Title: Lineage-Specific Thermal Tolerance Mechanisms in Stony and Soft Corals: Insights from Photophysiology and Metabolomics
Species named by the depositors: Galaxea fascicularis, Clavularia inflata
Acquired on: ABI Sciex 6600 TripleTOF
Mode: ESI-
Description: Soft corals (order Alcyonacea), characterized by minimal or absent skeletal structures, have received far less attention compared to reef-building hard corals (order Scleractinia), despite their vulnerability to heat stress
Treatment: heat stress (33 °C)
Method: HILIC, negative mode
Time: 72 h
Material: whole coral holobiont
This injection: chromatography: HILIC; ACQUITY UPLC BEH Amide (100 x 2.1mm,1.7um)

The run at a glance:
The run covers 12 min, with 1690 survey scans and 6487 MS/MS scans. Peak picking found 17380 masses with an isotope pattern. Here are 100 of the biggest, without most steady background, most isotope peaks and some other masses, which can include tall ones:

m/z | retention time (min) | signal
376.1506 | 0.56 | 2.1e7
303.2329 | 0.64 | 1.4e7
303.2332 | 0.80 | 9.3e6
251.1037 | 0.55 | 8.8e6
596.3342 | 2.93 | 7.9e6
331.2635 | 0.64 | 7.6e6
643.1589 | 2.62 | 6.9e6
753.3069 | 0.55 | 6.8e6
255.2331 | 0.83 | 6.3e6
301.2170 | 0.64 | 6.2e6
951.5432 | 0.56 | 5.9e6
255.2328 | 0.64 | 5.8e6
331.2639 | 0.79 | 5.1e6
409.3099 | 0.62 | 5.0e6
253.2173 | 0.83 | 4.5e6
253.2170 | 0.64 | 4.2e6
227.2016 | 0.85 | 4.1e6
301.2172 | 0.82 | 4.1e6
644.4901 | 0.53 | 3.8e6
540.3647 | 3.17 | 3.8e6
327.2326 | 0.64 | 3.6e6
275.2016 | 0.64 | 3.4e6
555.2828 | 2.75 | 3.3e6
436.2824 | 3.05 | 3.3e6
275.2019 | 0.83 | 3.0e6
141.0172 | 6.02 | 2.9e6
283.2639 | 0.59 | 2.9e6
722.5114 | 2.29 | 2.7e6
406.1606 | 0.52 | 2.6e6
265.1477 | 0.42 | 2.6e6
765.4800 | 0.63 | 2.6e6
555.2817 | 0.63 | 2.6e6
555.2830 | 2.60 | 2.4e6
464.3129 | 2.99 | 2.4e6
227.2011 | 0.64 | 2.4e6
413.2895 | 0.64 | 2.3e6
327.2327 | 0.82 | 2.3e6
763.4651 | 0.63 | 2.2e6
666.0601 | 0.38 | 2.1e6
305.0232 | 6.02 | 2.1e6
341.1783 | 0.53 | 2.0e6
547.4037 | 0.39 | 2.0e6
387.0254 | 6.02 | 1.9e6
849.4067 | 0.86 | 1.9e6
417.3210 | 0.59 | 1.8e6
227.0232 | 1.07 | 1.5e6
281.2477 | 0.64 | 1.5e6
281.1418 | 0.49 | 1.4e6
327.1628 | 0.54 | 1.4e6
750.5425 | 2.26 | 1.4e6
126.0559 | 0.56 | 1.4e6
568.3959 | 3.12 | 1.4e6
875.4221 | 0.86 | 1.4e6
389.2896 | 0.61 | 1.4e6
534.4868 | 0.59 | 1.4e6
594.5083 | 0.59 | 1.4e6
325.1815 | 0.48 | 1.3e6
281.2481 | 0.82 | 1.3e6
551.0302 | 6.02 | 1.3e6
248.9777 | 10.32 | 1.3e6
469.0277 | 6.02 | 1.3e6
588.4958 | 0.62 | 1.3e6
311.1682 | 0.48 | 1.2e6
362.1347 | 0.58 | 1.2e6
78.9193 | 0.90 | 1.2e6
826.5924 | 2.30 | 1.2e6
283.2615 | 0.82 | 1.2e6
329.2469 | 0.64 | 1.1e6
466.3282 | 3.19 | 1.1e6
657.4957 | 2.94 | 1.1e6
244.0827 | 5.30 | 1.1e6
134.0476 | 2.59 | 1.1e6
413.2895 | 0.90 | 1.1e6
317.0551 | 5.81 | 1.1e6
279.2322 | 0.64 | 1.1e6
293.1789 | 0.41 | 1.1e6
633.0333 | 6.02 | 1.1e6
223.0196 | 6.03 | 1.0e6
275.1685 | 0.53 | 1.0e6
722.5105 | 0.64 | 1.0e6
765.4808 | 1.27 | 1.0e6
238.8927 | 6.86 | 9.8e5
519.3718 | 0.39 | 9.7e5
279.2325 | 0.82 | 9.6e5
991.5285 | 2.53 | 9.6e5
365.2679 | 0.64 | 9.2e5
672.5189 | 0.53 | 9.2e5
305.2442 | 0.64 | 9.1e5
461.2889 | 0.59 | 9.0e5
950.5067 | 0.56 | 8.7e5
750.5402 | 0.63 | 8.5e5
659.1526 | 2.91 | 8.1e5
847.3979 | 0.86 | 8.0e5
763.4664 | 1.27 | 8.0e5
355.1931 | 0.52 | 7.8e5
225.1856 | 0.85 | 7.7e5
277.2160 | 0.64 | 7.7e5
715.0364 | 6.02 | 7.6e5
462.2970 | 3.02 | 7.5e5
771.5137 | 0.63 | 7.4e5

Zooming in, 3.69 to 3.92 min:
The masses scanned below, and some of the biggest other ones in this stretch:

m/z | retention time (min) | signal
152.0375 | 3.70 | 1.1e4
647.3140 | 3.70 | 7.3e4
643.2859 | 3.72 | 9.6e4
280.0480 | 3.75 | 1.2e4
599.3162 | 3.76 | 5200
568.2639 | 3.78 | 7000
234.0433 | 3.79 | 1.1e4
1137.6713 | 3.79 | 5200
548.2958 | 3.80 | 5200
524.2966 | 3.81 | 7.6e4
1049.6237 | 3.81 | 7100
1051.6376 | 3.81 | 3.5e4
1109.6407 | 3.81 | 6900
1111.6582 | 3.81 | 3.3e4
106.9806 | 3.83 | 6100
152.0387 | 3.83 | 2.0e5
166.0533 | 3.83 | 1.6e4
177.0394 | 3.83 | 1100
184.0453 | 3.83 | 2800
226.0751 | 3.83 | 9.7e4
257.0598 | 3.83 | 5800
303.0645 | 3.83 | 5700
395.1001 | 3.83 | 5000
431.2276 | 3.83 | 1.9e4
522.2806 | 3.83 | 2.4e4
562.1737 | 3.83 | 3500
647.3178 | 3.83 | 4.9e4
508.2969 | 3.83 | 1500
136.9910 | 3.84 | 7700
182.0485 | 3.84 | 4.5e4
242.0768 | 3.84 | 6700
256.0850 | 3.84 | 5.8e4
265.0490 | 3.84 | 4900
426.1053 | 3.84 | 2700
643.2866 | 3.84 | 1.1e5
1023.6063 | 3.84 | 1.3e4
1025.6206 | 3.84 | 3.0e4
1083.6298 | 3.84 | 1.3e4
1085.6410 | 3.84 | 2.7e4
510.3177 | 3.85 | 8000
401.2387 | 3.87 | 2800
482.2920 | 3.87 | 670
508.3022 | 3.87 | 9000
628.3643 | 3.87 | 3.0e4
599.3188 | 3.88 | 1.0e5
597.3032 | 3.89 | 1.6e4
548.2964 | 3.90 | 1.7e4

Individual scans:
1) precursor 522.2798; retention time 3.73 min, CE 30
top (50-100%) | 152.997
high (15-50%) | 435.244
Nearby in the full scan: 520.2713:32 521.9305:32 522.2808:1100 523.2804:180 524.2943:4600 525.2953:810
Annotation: Lipid LPS 18:1 (C24H46NO9P, [M-H]-); chains and positions are not fixed.
Assigned peaks:
- 152.997 = C3H6O5P-

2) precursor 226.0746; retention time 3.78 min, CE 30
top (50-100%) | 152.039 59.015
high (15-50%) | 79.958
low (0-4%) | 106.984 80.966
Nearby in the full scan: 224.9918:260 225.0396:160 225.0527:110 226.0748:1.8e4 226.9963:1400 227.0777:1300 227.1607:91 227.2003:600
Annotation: Candidate ion formulas, none certain: C7H16NO5S-, score 0.86. If right, neutral C7H17NO5S, [M-H]-. If C7H16NO5S-: fragment formulas: 152.039 C4H10NO3S-, 59.015 C2H3O2-.

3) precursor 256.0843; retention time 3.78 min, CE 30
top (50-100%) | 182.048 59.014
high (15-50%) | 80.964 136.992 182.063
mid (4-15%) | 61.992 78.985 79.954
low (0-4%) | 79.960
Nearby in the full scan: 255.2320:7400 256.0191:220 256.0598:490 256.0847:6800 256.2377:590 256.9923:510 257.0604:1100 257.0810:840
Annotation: Candidate ion formulas, none certain: C11H15ClN3O2-, score 0.44; C8H18NO6S-, score 0.35. Fragments with one fitting formula: 59.014 C2H3O2-.

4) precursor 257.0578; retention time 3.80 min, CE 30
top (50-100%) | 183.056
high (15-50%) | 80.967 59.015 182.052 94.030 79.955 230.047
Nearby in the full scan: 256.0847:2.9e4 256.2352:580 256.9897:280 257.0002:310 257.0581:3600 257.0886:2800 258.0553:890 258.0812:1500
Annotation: Precursor loses HCN to 230.047, C2H2O3 to 183.056. Fragments with one fitting formula: 59.015 C2H3O2-.

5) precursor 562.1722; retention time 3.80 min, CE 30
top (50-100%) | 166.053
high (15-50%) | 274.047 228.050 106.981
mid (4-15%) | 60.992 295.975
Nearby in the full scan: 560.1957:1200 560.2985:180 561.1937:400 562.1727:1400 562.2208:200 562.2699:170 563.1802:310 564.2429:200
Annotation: Candidate ion formulas, none certain: C27H32NO10S-, score 0.40.

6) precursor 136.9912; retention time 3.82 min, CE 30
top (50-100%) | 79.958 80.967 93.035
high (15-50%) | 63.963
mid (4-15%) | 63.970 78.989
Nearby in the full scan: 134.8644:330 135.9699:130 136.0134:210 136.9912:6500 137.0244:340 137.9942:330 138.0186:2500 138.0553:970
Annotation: C3H5O4S-; most likely C3H6O4S as [M-H]-. No structure assigned. Some main peaks are unassigned, so the spectrum may be mixed.

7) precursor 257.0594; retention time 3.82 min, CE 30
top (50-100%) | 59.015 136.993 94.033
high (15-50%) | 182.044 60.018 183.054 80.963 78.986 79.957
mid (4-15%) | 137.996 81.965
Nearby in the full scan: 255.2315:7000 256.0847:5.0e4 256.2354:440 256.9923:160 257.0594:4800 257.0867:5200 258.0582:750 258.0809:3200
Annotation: Candidate ion formulas, none certain: C10H13N2O4S-, score 0.84. If right, neutral C10H14N2O4S, [M-H]-. If C10H13N2O4S-: peaks explained: 182.044 C8H8NO4-, 136.993 C3H5O4S-, 94.033 C2H8NOS-, 78.986 CH3O2S-, 59.015 C2H3O2-. The spectrum may be mixed.

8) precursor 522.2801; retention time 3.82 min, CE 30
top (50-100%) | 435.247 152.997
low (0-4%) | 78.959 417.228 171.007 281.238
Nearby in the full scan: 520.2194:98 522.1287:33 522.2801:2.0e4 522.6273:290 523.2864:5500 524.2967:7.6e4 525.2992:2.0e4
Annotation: Ion formula C24H45NO9P-; adduct and structure open.

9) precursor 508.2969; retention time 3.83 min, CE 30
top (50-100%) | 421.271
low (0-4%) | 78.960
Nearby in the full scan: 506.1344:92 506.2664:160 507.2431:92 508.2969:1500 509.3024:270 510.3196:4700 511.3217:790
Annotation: Probably LPS O-18:1, C24H48NO8P, as [M-H]-.
Assigned peaks:
- 421.271 = C21H42O6P- (C3H5NO2 lost)

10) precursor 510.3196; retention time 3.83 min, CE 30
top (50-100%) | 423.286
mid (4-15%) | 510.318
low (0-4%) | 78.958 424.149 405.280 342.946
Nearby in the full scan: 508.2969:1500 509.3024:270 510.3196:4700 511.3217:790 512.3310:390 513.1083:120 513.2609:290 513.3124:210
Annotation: Tentative composition C24H49NO8P-. Likely class: Glycerophospholipids.
Assigned peaks:
- 510.318 = C24H49NO8P- (precursor)
- 423.286 = C21H44O6P- (C3H5NO2 lost)

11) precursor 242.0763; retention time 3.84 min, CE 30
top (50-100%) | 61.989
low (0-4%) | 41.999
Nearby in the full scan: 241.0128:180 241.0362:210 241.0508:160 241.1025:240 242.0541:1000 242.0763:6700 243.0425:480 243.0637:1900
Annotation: Tentative composition C9H12N3O5-. A better scan would help confirm this.

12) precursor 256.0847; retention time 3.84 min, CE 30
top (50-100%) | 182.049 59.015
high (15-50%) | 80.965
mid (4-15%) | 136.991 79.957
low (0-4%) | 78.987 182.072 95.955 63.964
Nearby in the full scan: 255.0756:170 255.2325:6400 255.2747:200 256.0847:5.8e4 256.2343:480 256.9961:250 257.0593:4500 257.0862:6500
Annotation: Candidate ion formulas, none certain: C8H18NO6S-, score 0.59. If right, neutral C8H19NO6S, [M-H]-. If C8H18NO6S-: assigned ions: 182.049 C5H12NO4S-, 136.991 C3H5O4S-, 80.965 HO3S-, 59.015 C2H3O2-.

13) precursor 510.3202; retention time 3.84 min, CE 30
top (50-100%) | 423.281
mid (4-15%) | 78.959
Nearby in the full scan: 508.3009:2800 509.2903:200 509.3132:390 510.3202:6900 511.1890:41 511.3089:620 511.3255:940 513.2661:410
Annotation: Ion formula C24H49NO8P-; adduct and structure open.

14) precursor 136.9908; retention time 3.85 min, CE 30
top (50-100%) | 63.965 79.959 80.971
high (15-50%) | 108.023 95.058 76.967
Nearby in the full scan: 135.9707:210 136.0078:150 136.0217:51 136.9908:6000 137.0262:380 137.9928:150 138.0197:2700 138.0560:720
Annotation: Ion formula C3H5O4S-; adduct and structure open. A better scan would help confirm this. Some main peaks are unassigned, so the spectrum may be mixed.

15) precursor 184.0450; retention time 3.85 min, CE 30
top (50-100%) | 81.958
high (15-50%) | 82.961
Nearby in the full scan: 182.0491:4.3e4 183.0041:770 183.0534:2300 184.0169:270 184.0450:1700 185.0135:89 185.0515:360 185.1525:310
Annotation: Tentative composition C5H12NO4S-. The selected precursor is its M+2 isotope peak.

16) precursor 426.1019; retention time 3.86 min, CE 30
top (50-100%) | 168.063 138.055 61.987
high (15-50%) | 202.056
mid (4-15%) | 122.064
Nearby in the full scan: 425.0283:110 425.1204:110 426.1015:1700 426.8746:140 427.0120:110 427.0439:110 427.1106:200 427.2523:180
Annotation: Candidate ion formulas, none certain: C22H20NO6S-, score 0.17.

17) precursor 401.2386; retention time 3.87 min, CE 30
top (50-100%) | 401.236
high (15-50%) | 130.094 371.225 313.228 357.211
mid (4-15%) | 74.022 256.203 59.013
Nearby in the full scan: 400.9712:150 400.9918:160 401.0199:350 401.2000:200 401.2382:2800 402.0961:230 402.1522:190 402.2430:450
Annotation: C18H33N4O6-; most likely C18H34N4O6 as [M-H]-. No structure assigned. A better scan would help confirm this.
Assigned peaks:
- 401.236 = C18H33N4O6- (precursor)
- 371.225 = C17H31N4O5- (CH2O lost)
- 357.211 = C16H29N4O5- (C2H4O lost)
- 256.203 = C13H26N3O2-
- 59.013 = C2H3O2-

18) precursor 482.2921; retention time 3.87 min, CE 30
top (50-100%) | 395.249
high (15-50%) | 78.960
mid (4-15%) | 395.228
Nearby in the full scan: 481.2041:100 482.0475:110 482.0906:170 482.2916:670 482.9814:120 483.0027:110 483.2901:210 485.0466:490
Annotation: Tentative composition C22H45NO8P-. A better scan would help confirm this.

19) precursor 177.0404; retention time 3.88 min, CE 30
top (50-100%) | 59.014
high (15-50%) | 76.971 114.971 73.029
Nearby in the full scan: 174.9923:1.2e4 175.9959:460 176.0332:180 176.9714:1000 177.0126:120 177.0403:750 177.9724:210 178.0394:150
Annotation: Tentative composition C6H9O6-. The spectrum may be mixed.
Assigned peaks:
- 73.029 = C3H5O2-
- 59.014 = C2H3O2-

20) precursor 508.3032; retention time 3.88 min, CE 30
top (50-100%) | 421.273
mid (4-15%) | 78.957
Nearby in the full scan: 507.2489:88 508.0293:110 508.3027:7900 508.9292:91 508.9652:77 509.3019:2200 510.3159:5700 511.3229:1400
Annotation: Probably LPS O-18:1, C24H48NO8P, as [M-H]-.
Assigned peaks:
- 421.273 = C21H42O6P- (C3H5NO2 lost)
- 78.957 = O3P-

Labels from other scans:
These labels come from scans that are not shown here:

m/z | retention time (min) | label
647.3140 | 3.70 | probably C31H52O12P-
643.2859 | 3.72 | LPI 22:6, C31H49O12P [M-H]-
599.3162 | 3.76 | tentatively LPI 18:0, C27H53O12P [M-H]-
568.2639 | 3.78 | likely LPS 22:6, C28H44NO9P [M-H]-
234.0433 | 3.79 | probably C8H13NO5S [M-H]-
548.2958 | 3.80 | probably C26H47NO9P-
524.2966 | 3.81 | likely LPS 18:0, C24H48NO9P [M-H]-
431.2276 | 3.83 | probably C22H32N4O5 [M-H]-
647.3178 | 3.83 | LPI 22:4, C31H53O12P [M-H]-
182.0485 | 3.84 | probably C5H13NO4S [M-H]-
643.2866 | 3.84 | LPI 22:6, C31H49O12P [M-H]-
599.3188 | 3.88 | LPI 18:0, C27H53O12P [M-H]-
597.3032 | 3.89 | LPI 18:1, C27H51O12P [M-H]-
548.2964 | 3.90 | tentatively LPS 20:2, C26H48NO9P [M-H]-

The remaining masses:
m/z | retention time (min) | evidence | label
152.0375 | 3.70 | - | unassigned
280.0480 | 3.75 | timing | probably [M+HCOO]- of the molecule that gives 234.0433 (C8H13NO5S)
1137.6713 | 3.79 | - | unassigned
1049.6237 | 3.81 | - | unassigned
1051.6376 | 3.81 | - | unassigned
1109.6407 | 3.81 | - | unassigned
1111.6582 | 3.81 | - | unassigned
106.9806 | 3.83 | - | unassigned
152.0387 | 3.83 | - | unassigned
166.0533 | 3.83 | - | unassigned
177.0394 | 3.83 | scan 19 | tentatively C6H9O6- (the spectrum may be mixed)
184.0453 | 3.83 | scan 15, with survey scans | probably an isotope peak of 182.0485
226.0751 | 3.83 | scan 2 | unassigned
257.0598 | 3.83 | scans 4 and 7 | unassigned
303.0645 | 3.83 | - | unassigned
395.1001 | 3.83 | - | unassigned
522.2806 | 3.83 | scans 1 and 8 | LPS 18:1, C24H46NO9P [M-H]-
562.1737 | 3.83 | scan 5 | unassigned
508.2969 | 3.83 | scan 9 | likely LPS O-18:1, C24H48NO8P [M-H]-
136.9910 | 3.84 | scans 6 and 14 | probably C3H6O4S [M-H]- (the spectrum may be mixed)
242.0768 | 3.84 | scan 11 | tentatively C9H12N3O5-
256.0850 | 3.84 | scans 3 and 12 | unassigned
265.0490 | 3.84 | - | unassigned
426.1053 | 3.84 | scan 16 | unassigned
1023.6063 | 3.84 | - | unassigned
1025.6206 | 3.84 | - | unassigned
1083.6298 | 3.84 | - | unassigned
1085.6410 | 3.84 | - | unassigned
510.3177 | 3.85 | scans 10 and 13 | tentatively C24H49NO8P-
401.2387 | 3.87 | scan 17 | probably C18H34N4O6 [M-H]-
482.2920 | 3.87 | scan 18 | tentatively C22H45NO8P-
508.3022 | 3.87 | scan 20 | likely LPS O-18:1, C24H48NO8P [M-H]-
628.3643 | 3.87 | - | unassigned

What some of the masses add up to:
- At 3.79 min, 2 masses probably come from one molecule, C8H13NO5S: 234.0433 [M-H]- and 280.0480 [M+HCOO]-.